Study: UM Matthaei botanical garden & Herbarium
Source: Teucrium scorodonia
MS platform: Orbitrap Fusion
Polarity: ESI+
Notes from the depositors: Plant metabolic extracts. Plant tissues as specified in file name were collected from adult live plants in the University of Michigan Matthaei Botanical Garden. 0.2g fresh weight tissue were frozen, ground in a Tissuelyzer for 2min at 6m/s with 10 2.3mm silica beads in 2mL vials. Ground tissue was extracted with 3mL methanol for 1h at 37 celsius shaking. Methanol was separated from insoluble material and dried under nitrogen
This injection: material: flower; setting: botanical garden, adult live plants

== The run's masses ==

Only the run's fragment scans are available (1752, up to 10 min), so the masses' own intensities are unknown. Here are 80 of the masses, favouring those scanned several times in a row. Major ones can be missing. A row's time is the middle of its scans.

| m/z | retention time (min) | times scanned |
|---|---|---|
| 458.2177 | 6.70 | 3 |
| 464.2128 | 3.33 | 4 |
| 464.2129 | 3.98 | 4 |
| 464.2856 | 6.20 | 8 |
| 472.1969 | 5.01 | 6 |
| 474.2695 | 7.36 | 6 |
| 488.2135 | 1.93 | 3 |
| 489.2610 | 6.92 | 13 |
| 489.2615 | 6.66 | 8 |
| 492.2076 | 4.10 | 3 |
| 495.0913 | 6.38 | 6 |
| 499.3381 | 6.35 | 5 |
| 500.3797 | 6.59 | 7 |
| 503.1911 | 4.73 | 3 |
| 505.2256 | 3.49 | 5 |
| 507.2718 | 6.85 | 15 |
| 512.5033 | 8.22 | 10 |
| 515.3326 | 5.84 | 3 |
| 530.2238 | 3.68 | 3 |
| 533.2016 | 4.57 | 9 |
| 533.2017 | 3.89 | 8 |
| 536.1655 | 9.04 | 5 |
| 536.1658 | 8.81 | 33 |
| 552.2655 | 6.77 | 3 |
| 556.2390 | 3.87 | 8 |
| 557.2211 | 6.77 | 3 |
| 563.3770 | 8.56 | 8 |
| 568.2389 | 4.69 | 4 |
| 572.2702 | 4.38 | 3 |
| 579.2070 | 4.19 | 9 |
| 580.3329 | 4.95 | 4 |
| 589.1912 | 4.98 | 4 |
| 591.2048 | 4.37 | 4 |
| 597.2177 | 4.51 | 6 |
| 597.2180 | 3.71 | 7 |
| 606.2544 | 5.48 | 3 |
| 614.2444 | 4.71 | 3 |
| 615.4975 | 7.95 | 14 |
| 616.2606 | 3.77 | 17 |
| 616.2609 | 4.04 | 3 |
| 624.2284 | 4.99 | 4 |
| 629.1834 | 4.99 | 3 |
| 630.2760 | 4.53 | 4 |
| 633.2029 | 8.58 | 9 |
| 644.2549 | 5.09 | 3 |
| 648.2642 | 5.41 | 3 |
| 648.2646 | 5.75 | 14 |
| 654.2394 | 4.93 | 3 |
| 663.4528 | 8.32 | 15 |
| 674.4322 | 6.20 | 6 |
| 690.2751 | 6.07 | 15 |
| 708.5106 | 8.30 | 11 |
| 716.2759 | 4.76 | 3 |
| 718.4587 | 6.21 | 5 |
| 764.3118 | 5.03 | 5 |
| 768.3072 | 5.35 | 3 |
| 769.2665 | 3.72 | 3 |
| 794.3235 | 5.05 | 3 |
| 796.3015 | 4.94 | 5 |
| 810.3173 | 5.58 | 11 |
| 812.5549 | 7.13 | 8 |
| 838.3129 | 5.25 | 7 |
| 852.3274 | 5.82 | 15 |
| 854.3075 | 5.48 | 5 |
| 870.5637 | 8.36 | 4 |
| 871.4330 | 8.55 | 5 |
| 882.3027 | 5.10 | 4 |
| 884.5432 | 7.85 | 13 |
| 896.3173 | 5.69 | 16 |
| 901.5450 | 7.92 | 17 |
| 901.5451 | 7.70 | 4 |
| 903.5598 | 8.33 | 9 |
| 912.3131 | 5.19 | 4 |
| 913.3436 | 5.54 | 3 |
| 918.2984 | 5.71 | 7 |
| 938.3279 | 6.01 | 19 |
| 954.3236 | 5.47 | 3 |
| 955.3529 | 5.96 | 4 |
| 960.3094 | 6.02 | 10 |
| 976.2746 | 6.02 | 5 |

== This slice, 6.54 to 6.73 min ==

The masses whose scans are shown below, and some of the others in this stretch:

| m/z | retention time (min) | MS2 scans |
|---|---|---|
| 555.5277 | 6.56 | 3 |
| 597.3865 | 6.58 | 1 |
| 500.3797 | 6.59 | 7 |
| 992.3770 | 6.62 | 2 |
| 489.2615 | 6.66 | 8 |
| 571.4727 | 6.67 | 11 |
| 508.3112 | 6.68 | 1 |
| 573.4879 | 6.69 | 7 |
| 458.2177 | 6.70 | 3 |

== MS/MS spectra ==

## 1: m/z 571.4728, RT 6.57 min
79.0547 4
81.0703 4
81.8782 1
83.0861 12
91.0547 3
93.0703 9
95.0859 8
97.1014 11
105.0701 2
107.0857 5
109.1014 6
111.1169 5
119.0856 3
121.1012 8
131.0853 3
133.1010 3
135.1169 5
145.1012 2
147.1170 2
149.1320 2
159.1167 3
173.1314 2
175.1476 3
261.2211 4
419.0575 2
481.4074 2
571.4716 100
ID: Best ion formula, uncertain: C37H63O4+.
Peak assignments: 571.4716 = precursor | 261.2211 = C18H29O+ | 175.1476 = C13H19+ | 159.1167 = C12H15+ | 149.1320 = C11H17+ | 147.1170 = C11H15+ | 145.1012 = C11H13+ | 135.1169 = C10H15+ | 133.1010 = C10H13+ | 131.0853 = C10H11+ | 121.1012 = C9H13+ | 119.0856 = C9H11+ | 111.1169 = C8H15+ | 109.1014 = C8H13+ | 107.0857 = C8H11+ | 105.0701 = C8H9+ | 97.1014 = C7H13+ | 95.0859 = C7H11+ | 93.0703 = C7H9+ | 91.0547 = C7H7+ | 83.0861 = C6H11+ | 81.0703 = C6H9+ | 79.0547 = C6H7+

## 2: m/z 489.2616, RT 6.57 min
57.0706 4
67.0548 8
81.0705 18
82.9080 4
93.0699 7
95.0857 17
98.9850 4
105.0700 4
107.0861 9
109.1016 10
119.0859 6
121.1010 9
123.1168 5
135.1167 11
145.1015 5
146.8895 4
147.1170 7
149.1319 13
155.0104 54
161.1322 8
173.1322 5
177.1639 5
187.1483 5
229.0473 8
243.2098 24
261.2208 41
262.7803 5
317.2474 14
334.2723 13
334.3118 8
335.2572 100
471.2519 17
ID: Best ion formula, uncertain: C24H42O8P+.
Peak assignments: 471.2519 = C24H40O7P+ (loss of H2O) | 335.2572 = C21H35O3+ | 317.2474 = C21H33O2+ | 261.2208 = C18H29O+ | 243.2098 = C18H27+ | 229.0473 = C6H14O7P+ | 187.1483 = C14H19+ | 177.1639 = C13H21+ | 173.1322 = C13H17+ | 161.1322 = C12H17+ | 155.0104 = C3H8O5P+ | 149.1319 = C11H17+ | 147.1170 = C11H15+ | 145.1015 = C11H13+ | 135.1167 = C10H15+ | 123.1168 = C9H15+ | 121.1010 = C9H13+ | 119.0859 = C9H11+ | 109.1016 = C8H13+ | 107.0861 = C8H11+ | 98.9850 = H4O4P+ | 95.0857 = C7H11+ | 93.0699 = C7H9+ | 81.0705 = C6H9+ | 67.0548 = C5H7+

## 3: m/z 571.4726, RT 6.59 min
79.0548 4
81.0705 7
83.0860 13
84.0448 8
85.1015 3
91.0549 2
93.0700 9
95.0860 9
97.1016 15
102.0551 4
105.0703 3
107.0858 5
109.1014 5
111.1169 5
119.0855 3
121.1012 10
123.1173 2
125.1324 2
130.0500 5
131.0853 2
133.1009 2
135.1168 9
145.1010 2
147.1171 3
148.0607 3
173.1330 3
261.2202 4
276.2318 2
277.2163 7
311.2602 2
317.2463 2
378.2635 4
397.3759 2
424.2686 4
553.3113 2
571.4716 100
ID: Best ion formula, uncertain: C37H63O4+.
Peak assignments: 571.4716 = precursor | 317.2463 = C21H33O2+ | 277.2163 = C18H29O2+ | 261.2202 = C18H29O+ | 173.1330 = C13H17+ | 147.1171 = C11H15+ | 145.1010 = C11H13+ | 135.1168 = C10H15+ | 133.1009 = C10H13+ | 131.0853 = C10H11+ | 125.1324 = C9H17+ | 123.1173 = C9H15+ | 121.1012 = C9H13+ | 119.0855 = C9H11+ | 111.1169 = C8H15+ | 109.1014 = C8H13+ | 107.0858 = C8H11+ | 105.0703 = C8H9+ | 97.1016 = C7H13+ | 95.0860 = C7H11+ | 93.0700 = C7H9+ | 91.0549 = C7H7+ | 85.1015 = C6H13+ | 83.0860 = C6H11+ | 81.0705 = C6H9+ | 79.0548 = C6H7+

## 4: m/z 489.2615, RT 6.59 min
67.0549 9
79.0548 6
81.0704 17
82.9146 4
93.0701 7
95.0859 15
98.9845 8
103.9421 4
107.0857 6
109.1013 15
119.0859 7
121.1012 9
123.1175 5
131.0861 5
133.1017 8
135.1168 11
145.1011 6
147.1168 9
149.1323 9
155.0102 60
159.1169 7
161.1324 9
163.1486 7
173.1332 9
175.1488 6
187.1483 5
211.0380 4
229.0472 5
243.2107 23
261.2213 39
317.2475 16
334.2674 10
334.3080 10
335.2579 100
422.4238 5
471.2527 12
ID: Best ion formula, uncertain: C24H42O8P+. Likely class: Glycerophospholipids.
Peak assignments: 471.2527 = C24H40O7P+ (loss of H2O) | 335.2579 = C21H35O3+ | 317.2475 = C21H33O2+ | 261.2213 = C18H29O+ | 243.2107 = C18H27+ | 229.0472 = C6H14O7P+ | 187.1483 = C14H19+ | 175.1488 = C13H19+ | 173.1332 = C13H17+ | 163.1486 = C12H19+ | 161.1324 = C12H17+ | 159.1169 = C12H15+ | 155.0102 = C3H8O5P+ | 149.1323 = C11H17+ | 147.1168 = C11H15+ | 145.1011 = C11H13+ | 135.1168 = C10H15+ | 133.1017 = C10H13+ | 131.0861 = C10H11+ | 123.1175 = C9H15+ | 121.1012 = C9H13+ | 119.0859 = C9H11+ | 109.1013 = C8H13+ | 107.0857 = C8H11+ | 98.9845 = H4O4P+ | 95.0859 = C7H11+ | 93.0701 = C7H9+ | 81.0704 = C6H9+ | 79.0548 = C6H7+ | 67.0549 = C5H7+

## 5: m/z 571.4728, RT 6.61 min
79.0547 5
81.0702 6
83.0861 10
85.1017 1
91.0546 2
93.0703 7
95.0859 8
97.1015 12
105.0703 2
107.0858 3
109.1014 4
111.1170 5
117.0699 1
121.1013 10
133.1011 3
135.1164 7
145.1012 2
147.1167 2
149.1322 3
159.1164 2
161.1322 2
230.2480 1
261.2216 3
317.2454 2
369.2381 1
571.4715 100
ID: Best ion formula, uncertain: C37H63O4+.
Peak assignments: 571.4715 = precursor | 261.2216 = C18H29O+ | 161.1322 = C12H17+ | 159.1164 = C12H15+ | 149.1322 = C11H17+ | 147.1167 = C11H15+ | 145.1012 = C11H13+ | 135.1164 = C10H15+ | 133.1011 = C10H13+ | 121.1013 = C9H13+ | 117.0699 = C9H9+ | 111.1170 = C8H15+ | 109.1014 = C8H13+ | 107.0858 = C8H11+ | 105.0703 = C8H9+ | 97.1015 = C7H13+ | 95.0859 = C7H11+ | 93.0703 = C7H9+ | 91.0546 = C7H7+ | 85.1017 = C6H13+ | 83.0861 = C6H11+ | 81.0702 = C6H9+ | 79.0547 = C6H7+

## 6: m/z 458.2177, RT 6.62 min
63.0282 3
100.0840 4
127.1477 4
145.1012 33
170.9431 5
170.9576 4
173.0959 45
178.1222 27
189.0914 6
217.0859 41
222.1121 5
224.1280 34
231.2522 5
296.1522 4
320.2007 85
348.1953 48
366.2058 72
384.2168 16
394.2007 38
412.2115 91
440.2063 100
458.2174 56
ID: C25H32NO7+; most likely C25H31NO7 as [M+H]+. No structure assigned.
Peak assignments: 458.2174 = precursor | 440.2063 = C25H30NO6+ (loss of H2O) | 412.2115 = C24H30NO5+ (loss of CH2O2) | 394.2007 = C24H28NO4+ (loss of CH2O2 + H2O) | 384.2168 = C23H30NO4+ (loss of C2H2O3) | 366.2058 = C23H28NO3+ (loss of C2H4O4) | 348.1953 = C23H26NO2+ | 320.2007 = C22H26NO+ | 224.1280 = C12H18NO3+ | 222.1121 = C12H16NO3+ | 217.0859 = C13H13O3+ | 189.0914 = C12H13O2+ | 178.1222 = C11H16NO+ | 173.0959 = C12H13O+ | 145.1012 = C11H13+

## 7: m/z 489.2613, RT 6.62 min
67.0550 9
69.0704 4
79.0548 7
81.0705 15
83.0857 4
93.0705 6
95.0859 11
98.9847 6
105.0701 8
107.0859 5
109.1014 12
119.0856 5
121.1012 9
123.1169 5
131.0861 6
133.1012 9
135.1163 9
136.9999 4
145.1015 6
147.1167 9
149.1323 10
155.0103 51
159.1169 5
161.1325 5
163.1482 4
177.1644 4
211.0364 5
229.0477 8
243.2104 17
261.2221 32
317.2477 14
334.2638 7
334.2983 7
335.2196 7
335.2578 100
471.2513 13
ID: Best ion formula, uncertain: C24H42O8P+. Likely class: Glycerophospholipids.
Peak assignments: 471.2513 = C24H40O7P+ (loss of H2O) | 335.2578 = C21H35O3+ | 317.2477 = C21H33O2+ | 261.2221 = C18H29O+ | 243.2104 = C18H27+ | 229.0477 = C6H14O7P+ | 211.0364 = C6H12O6P+ | 177.1644 = C13H21+ | 163.1482 = C12H19+ | 161.1325 = C12H17+ | 159.1169 = C12H15+ | 155.0103 = C3H8O5P+ | 149.1323 = C11H17+ | 147.1167 = C11H15+ | 145.1015 = C11H13+ | 136.9999 = C3H6O4P+ | 135.1163 = C10H15+ | 133.1012 = C10H13+ | 131.0861 = C10H11+ | 123.1169 = C9H15+ | 121.1012 = C9H13+ | 119.0856 = C9H11+ | 109.1014 = C8H13+ | 107.0859 = C8H11+ | 105.0701 = C8H9+ | 98.9847 = H4O4P+ | 95.0859 = C7H11+ | 93.0705 = C7H9+ | 81.0705 = C6H9+ | 79.0548 = C6H7+ | 67.0550 = C5H7+

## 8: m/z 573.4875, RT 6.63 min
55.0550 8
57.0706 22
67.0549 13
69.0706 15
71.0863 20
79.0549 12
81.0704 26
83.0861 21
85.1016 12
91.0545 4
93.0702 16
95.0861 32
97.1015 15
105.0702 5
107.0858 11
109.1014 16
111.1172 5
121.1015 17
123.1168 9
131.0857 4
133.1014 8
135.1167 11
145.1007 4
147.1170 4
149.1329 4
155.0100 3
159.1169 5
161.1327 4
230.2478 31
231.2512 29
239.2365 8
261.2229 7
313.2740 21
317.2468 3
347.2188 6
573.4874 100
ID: Best ion formula, uncertain: C37H65O4+.
Peak assignments: 573.4874 = precursor | 317.2468 = C21H33O2+ | 313.2740 = C19H37O3+ | 261.2229 = C18H29O+ | 239.2365 = C16H31O+ | 161.1327 = C12H17+ | 159.1169 = C12H15+ | 149.1329 = C11H17+ | 147.1170 = C11H15+ | 145.1007 = C11H13+ | 135.1167 = C10H15+ | 133.1014 = C10H13+ | 131.0857 = C10H11+ | 123.1168 = C9H15+ | 121.1015 = C9H13+ | 111.1172 = C8H15+ | 109.1014 = C8H13+ | 107.0858 = C8H11+ | 105.0702 = C8H9+ | 97.1015 = C7H13+ | 95.0861 = C7H11+ | 93.0702 = C7H9+ | 91.0545 = C7H7+ | 85.1016 = C6H13+ | 83.0861 = C6H11+ | 81.0704 = C6H9+ | 79.0549 = C6H7+ | 71.0863 = C5H11+ | 69.0706 = C5H9+ | 67.0549 = C5H7+ | 57.0706 = C4H9+ | 55.0550 = C4H7+

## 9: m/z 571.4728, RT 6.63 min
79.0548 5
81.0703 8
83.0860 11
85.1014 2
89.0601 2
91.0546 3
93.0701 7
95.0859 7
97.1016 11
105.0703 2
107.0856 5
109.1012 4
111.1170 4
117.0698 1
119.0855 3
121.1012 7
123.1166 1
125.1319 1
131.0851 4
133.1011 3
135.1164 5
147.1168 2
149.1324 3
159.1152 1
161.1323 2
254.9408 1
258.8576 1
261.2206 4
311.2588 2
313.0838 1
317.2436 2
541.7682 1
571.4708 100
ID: Best ion formula, uncertain: C37H63O4+.
Peak assignments: 571.4708 = precursor | 311.2588 = C19H35O3+ | 261.2206 = C18H29O+ | 161.1323 = C12H17+ | 149.1324 = C11H17+ | 147.1168 = C11H15+ | 135.1164 = C10H15+ | 133.1011 = C10H13+ | 131.0851 = C10H11+ | 125.1319 = C9H17+ | 123.1166 = C9H15+ | 121.1012 = C9H13+ | 119.0855 = C9H11+ | 117.0698 = C9H9+ | 111.1170 = C8H15+ | 109.1012 = C8H13+ | 107.0856 = C8H11+ | 105.0703 = C8H9+ | 97.1016 = C7H13+ | 95.0859 = C7H11+ | 93.0701 = C7H9+ | 91.0546 = C7H7+ | 85.1014 = C6H13+ | 83.0860 = C6H11+ | 81.0703 = C6H9+ | 79.0548 = C6H7+

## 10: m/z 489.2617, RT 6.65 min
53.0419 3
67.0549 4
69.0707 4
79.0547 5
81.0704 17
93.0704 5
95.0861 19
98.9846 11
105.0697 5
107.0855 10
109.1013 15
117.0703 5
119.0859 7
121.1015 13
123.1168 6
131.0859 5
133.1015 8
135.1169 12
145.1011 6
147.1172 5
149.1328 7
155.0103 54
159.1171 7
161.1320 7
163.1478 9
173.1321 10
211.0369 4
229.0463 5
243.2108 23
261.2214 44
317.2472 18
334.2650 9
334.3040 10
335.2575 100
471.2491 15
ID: Best ion formula, uncertain: C24H42O8P+. Likely class: Glycerophospholipids.
Peak assignments: 471.2491 = C24H40O7P+ (loss of H2O) | 335.2575 = C21H35O3+ | 317.2472 = C21H33O2+ | 261.2214 = C18H29O+ | 243.2108 = C18H27+ | 229.0463 = C6H14O7P+ | 211.0369 = C6H12O6P+ | 173.1321 = C13H17+ | 163.1478 = C12H19+ | 161.1320 = C12H17+ | 159.1171 = C12H15+ | 155.0103 = C3H8O5P+ | 149.1328 = C11H17+ | 147.1172 = C11H15+ | 145.1011 = C11H13+ | 135.1169 = C10H15+ | 133.1015 = C10H13+ | 131.0859 = C10H11+ | 123.1168 = C9H15+ | 121.1015 = C9H13+ | 119.0859 = C9H11+ | 117.0703 = C9H9+ | 109.1013 = C8H13+ | 107.0855 = C8H11+ | 105.0697 = C8H9+ | 98.9846 = H4O4P+ | 95.0861 = C7H11+ | 93.0704 = C7H9+ | 81.0704 = C6H9+ | 79.0547 = C6H7+ | 69.0707 = C5H9+ | 67.0549 = C5H7+

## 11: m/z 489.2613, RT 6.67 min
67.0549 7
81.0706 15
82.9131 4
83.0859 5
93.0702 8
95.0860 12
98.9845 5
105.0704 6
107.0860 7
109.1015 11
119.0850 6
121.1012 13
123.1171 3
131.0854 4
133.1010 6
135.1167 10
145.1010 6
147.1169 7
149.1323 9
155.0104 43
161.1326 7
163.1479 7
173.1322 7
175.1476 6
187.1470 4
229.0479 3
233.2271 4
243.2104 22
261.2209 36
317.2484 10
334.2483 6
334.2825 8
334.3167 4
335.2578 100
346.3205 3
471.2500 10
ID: Best ion formula, uncertain: C24H42O8P+. Likely class: Glycerophospholipids.
Peak assignments: 471.2500 = C24H40O7P+ (loss of H2O) | 335.2578 = C21H35O3+ | 317.2484 = C21H33O2+ | 261.2209 = C18H29O+ | 243.2104 = C18H27+ | 175.1476 = C13H19+ | 173.1322 = C13H17+ | 163.1479 = C12H19+ | 161.1326 = C12H17+ | 155.0104 = C3H8O5P+ | 149.1323 = C11H17+ | 147.1169 = C11H15+ | 145.1010 = C11H13+ | 135.1167 = C10H15+ | 133.1010 = C10H13+ | 131.0854 = C10H11+ | 121.1012 = C9H13+ | 119.0850 = C9H11+ | 109.1015 = C8H13+ | 107.0860 = C8H11+ | 105.0704 = C8H9+ | 98.9845 = H4O4P+ | 95.0860 = C7H11+ | 93.0702 = C7H9+ | 83.0859 = C6H11+ | 81.0706 = C6H9+ | 67.0549 = C5H7+

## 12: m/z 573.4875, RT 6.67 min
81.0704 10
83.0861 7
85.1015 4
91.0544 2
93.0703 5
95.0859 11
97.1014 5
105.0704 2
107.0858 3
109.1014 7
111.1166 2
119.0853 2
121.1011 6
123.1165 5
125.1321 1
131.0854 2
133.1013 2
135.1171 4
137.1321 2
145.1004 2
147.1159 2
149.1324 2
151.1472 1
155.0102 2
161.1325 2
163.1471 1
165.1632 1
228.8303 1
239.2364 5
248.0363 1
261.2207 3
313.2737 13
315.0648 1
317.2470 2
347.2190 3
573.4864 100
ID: Best ion formula, uncertain: C37H65O4+.
Peak assignments: 573.4864 = precursor | 317.2470 = C21H33O2+ | 313.2737 = C19H37O3+ | 261.2207 = C18H29O+ | 239.2364 = C16H31O+ | 165.1632 = C12H21+ | 161.1325 = C12H17+ | 149.1324 = C11H17+ | 145.1004 = C11H13+ | 137.1321 = C10H17+ | 135.1171 = C10H15+ | 133.1013 = C10H13+ | 131.0854 = C10H11+ | 125.1321 = C9H17+ | 123.1165 = C9H15+ | 121.1011 = C9H13+ | 119.0853 = C9H11+ | 111.1166 = C8H15+ | 109.1014 = C8H13+ | 107.0858 = C8H11+ | 105.0704 = C8H9+ | 97.1014 = C7H13+ | 95.0859 = C7H11+ | 93.0703 = C7H9+ | 91.0544 = C7H7+ | 85.1015 = C6H13+ | 83.0861 = C6H11+ | 81.0704 = C6H9+

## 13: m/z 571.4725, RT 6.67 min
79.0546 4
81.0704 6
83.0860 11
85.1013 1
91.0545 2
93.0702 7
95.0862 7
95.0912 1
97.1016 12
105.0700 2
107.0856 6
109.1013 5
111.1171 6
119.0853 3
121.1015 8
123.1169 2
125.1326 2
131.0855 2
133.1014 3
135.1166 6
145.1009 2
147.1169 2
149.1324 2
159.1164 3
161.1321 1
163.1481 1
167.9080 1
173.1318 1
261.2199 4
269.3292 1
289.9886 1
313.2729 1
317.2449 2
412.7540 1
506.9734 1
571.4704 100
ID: Best ion formula, uncertain: C37H63O4+.
Peak assignments: 571.4704 = precursor | 313.2729 = C19H37O3+ | 173.1318 = C13H17+ | 163.1481 = C12H19+ | 161.1321 = C12H17+ | 159.1164 = C12H15+ | 149.1324 = C11H17+ | 147.1169 = C11H15+ | 145.1009 = C11H13+ | 135.1166 = C10H15+ | 133.1014 = C10H13+ | 131.0855 = C10H11+ | 125.1326 = C9H17+ | 123.1169 = C9H15+ | 121.1015 = C9H13+ | 119.0853 = C9H11+ | 111.1171 = C8H15+ | 109.1013 = C8H13+ | 107.0856 = C8H11+ | 105.0700 = C8H9+ | 97.1016 = C7H13+ | 95.0862 = C7H11+ | 93.0702 = C7H9+ | 91.0545 = C7H7+ | 85.1013 = C6H13+ | 83.0860 = C6H11+ | 81.0704 = C6H9+ | 79.0546 = C6H7+

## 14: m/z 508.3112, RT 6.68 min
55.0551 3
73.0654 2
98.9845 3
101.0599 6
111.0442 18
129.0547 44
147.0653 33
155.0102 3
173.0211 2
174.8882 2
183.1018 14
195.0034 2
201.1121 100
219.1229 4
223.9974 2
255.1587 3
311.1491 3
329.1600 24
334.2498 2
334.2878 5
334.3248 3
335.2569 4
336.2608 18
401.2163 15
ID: Likely O=C(CCCCC(=O)OCCCCOC(=O)CCCCC(=O)OCCCCO)OCCCCO (C24H42O10, [M+NH4]+). Likely class: Carboxylic acids and derivatives.
Peak assignments: 201.1121 = C10H17O4+ (piece *C(=O)CCCCC(=O)OCCCCO) | 183.1018 = C10H15O3+ | 147.0653 = C6H11O4+ | 129.0547 = C6H9O3+ | 111.0442 = C6H7O2+ | 101.0599 = C5H9O2+
Structure candidates for C24H42O10 [M+NH4]+, most likely first: 0.76 O=C(CCCCC(=O)OCCCCOC(=O)CCCCC(=O)OCCCCO)OCCCCO | 0.24 something else

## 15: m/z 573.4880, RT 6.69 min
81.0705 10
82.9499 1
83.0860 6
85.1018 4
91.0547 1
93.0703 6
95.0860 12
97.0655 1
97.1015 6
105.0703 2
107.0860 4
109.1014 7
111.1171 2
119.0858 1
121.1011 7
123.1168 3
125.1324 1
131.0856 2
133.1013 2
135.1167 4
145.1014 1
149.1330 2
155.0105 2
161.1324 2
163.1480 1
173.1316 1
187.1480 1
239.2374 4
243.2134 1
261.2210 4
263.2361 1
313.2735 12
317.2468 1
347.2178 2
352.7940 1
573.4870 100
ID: Best ion formula, uncertain: C37H65O4+.
Peak assignments: 573.4870 = precursor | 317.2468 = C21H33O2+ | 313.2735 = C19H37O3+ | 263.2361 = C18H31O+ | 261.2210 = C18H29O+ | 239.2374 = C16H31O+ | 187.1480 = C14H19+ | 163.1480 = C12H19+ | 161.1324 = C12H17+ | 149.1330 = C11H17+ | 145.1014 = C11H13+ | 135.1167 = C10H15+ | 133.1013 = C10H13+ | 131.0856 = C10H11+ | 125.1324 = C9H17+ | 123.1168 = C9H15+ | 121.1011 = C9H13+ | 119.0858 = C9H11+ | 111.1171 = C8H15+ | 109.1014 = C8H13+ | 107.0860 = C8H11+ | 105.0703 = C8H9+ | 97.1015 = C7H13+ | 97.0655 = C6H9O+ | 95.0860 = C7H11+ | 93.0703 = C7H9+ | 91.0547 = C7H7+ | 85.1018 = C6H13+ | 83.0860 = C6H11+ | 81.0705 = C6H9+

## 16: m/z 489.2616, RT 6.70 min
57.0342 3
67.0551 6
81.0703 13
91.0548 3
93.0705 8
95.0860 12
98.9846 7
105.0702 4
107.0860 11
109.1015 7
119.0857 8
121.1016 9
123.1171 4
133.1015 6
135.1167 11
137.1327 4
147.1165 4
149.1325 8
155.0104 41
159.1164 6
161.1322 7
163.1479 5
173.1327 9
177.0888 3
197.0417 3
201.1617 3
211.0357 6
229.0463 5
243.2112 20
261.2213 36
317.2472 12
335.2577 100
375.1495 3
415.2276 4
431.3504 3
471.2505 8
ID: Best ion formula, uncertain: C24H42O8P+. Likely class: Glycerophospholipids.
Peak assignments: 471.2505 = C24H40O7P+ (loss of H2O) | 335.2577 = C21H35O3+ | 317.2472 = C21H33O2+ | 261.2213 = C18H29O+ | 243.2112 = C18H27+ | 229.0463 = C6H14O7P+ | 211.0357 = C6H12O6P+ | 173.1327 = C13H17+ | 163.1479 = C12H19+ | 161.1322 = C12H17+ | 159.1164 = C12H15+ | 155.0104 = C3H8O5P+ | 149.1325 = C11H17+ | 147.1165 = C11H15+ | 137.1327 = C10H17+ | 135.1167 = C10H15+ | 133.1015 = C10H13+ | 121.1016 = C9H13+ | 119.0857 = C9H11+ | 109.1015 = C8H13+ | 107.0860 = C8H11+ | 98.9846 = H4O4P+ | 95.0860 = C7H11+ | 93.0705 = C7H9+ | 81.0703 = C6H9+ | 67.0551 = C5H7+

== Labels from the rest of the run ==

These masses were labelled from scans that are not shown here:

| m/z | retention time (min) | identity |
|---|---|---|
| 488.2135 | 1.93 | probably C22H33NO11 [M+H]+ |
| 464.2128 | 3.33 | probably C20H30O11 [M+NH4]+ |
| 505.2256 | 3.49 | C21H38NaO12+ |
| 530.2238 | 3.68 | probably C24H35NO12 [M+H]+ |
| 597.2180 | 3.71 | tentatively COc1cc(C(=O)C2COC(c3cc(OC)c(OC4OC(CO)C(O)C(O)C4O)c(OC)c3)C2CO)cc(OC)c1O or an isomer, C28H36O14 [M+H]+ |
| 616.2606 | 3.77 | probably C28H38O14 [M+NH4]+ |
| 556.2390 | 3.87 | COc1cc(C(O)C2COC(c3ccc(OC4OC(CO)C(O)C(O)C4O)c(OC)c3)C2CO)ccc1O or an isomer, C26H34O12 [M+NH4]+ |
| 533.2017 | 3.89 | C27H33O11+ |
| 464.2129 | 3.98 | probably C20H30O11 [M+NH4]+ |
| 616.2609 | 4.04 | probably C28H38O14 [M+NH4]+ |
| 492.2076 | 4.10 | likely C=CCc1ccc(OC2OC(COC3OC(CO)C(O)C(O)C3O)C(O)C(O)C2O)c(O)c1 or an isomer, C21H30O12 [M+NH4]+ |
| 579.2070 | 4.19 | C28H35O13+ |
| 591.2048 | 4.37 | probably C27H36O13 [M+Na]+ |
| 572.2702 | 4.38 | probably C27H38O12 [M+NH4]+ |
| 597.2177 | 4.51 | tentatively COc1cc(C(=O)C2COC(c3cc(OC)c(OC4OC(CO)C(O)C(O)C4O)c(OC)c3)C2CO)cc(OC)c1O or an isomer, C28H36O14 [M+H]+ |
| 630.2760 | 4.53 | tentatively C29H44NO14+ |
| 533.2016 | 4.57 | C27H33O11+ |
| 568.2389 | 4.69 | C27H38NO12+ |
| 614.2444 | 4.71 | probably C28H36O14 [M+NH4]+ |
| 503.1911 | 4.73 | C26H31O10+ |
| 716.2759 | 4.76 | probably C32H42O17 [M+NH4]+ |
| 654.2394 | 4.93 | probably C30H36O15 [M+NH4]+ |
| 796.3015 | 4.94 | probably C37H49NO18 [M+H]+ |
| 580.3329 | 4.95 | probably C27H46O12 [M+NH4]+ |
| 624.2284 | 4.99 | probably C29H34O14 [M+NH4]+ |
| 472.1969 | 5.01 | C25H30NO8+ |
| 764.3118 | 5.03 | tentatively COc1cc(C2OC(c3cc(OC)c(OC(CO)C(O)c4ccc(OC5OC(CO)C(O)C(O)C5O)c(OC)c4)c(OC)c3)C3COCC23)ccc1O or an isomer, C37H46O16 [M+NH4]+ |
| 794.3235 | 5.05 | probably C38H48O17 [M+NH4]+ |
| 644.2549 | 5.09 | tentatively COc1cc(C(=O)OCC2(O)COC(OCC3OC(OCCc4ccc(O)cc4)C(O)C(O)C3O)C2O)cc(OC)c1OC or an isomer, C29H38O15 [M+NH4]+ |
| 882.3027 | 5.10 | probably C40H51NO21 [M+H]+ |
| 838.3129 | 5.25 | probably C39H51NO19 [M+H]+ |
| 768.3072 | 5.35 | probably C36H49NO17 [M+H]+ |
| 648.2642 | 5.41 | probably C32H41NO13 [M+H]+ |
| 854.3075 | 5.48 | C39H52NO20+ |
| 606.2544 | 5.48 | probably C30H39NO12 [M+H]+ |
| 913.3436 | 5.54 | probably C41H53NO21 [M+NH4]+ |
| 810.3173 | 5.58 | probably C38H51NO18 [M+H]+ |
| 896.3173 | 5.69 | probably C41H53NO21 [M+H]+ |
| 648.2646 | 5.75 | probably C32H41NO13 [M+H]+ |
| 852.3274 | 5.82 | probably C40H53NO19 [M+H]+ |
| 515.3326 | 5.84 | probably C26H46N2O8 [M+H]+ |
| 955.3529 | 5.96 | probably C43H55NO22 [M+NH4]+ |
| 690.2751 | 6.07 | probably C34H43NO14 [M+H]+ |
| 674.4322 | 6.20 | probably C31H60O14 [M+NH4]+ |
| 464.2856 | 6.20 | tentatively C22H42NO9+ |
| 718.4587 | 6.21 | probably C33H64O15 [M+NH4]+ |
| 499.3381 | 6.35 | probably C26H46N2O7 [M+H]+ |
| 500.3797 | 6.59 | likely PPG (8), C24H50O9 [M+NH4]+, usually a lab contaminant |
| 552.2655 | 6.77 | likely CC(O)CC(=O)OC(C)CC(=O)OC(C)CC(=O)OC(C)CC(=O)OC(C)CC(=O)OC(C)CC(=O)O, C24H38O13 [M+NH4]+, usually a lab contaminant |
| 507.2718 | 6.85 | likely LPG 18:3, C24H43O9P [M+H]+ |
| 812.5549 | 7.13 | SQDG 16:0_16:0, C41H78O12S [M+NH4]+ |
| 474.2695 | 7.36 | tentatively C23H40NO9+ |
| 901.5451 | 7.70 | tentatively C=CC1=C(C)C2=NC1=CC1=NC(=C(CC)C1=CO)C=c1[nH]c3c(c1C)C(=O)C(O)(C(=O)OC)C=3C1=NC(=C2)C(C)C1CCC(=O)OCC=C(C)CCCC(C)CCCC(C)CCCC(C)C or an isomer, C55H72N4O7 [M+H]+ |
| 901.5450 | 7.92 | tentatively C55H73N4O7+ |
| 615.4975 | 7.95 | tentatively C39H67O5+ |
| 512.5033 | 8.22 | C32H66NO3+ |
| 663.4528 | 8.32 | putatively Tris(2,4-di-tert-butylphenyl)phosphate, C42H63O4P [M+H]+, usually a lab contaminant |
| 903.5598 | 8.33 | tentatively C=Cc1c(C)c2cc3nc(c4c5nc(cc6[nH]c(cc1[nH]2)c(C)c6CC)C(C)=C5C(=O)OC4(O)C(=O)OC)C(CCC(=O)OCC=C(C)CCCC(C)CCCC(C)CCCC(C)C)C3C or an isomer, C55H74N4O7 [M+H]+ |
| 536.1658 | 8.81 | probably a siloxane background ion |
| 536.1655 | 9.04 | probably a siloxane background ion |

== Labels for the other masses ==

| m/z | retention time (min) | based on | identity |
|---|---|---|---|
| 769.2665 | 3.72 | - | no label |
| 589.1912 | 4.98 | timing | probably [M+H-H2O]+ of the molecule that gives 624.2284 (C29H34O14) |
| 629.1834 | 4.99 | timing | probably [M+Na]+ of the molecule that gives 624.2284 (C29H34O14) |
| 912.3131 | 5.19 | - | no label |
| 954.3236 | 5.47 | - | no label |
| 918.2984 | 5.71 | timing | probably [M+Na]+ of the molecule that gives 896.3173 (C41H53NO21) |
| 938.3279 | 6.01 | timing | probably [M+H]+ of the molecule that gives 955.3529 (C43H55NO22) |
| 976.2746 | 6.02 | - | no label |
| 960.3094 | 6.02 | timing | probably [M+Na]+ of the molecule that gives 955.3529 (C43H55NO22) |
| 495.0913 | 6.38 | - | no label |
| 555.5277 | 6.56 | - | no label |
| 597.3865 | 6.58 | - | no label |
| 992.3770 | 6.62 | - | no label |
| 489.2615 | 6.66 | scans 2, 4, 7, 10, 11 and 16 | tentatively C24H42O8P+ |
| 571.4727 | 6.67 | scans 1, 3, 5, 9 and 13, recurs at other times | tentatively C37H63O4+ (perhaps background, or a peak's tail) |
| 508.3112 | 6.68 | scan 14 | likely O=C(CCCCC(=O)OCCCCOC(=O)CCCCC(=O)OCCCCO)OCCCCO, C24H42O10 [M+NH4]+, usually a lab contaminant |
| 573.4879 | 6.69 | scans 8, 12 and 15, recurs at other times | tentatively C37H65O4+ (perhaps background, or a peak's tail) |
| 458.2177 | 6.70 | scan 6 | probably C25H31NO7 [M+H]+ |
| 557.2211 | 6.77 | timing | probably [M+Na]+ of the molecule that gives 552.2655 (C24H38O13), usually a lab contaminant |
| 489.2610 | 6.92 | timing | probably [M+H-H2O]+ of the molecule that gives 507.2718 (likely LPG 18:3) |
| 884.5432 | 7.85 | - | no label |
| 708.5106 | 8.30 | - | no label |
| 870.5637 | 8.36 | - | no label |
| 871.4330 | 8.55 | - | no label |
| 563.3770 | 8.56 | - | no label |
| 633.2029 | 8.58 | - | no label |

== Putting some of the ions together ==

- At 4.99 min, 3 masses probably come from one molecule, C29H34O14: 624.2284 [M+NH4]+, 629.1834 [M+Na]+ and 589.1912 [M+H-H2O]+.
- At 5.69 min, 2 masses probably come from one molecule, C41H53NO21: 896.3173 [M+H]+ and 918.2984 [M+Na]+.
- At 5.96 min, 3 masses probably come from one molecule, C43H55NO22: 955.3529 [M+NH4]+, 938.3279 [M+H]+ and 960.3094 [M+Na]+.
- At 6.77 min, 2 masses probably come from one molecule, likely CC(O)CC(=O)OC(C)CC(=O)OC(C)CC(=O)OC(C)CC(=O)OC(C)CC(=O)OC(C)CC(=O)O (C24H38O13), usually a lab contaminant: 552.2655 [M+NH4]+ and 557.2211 [M+Na]+.
- At 6.85 min, 2 masses probably come from one molecule, likely LPG 18:3 (C24H43O9P): 507.2718 [M+H]+ and 489.2610 [M+H-H2O]+.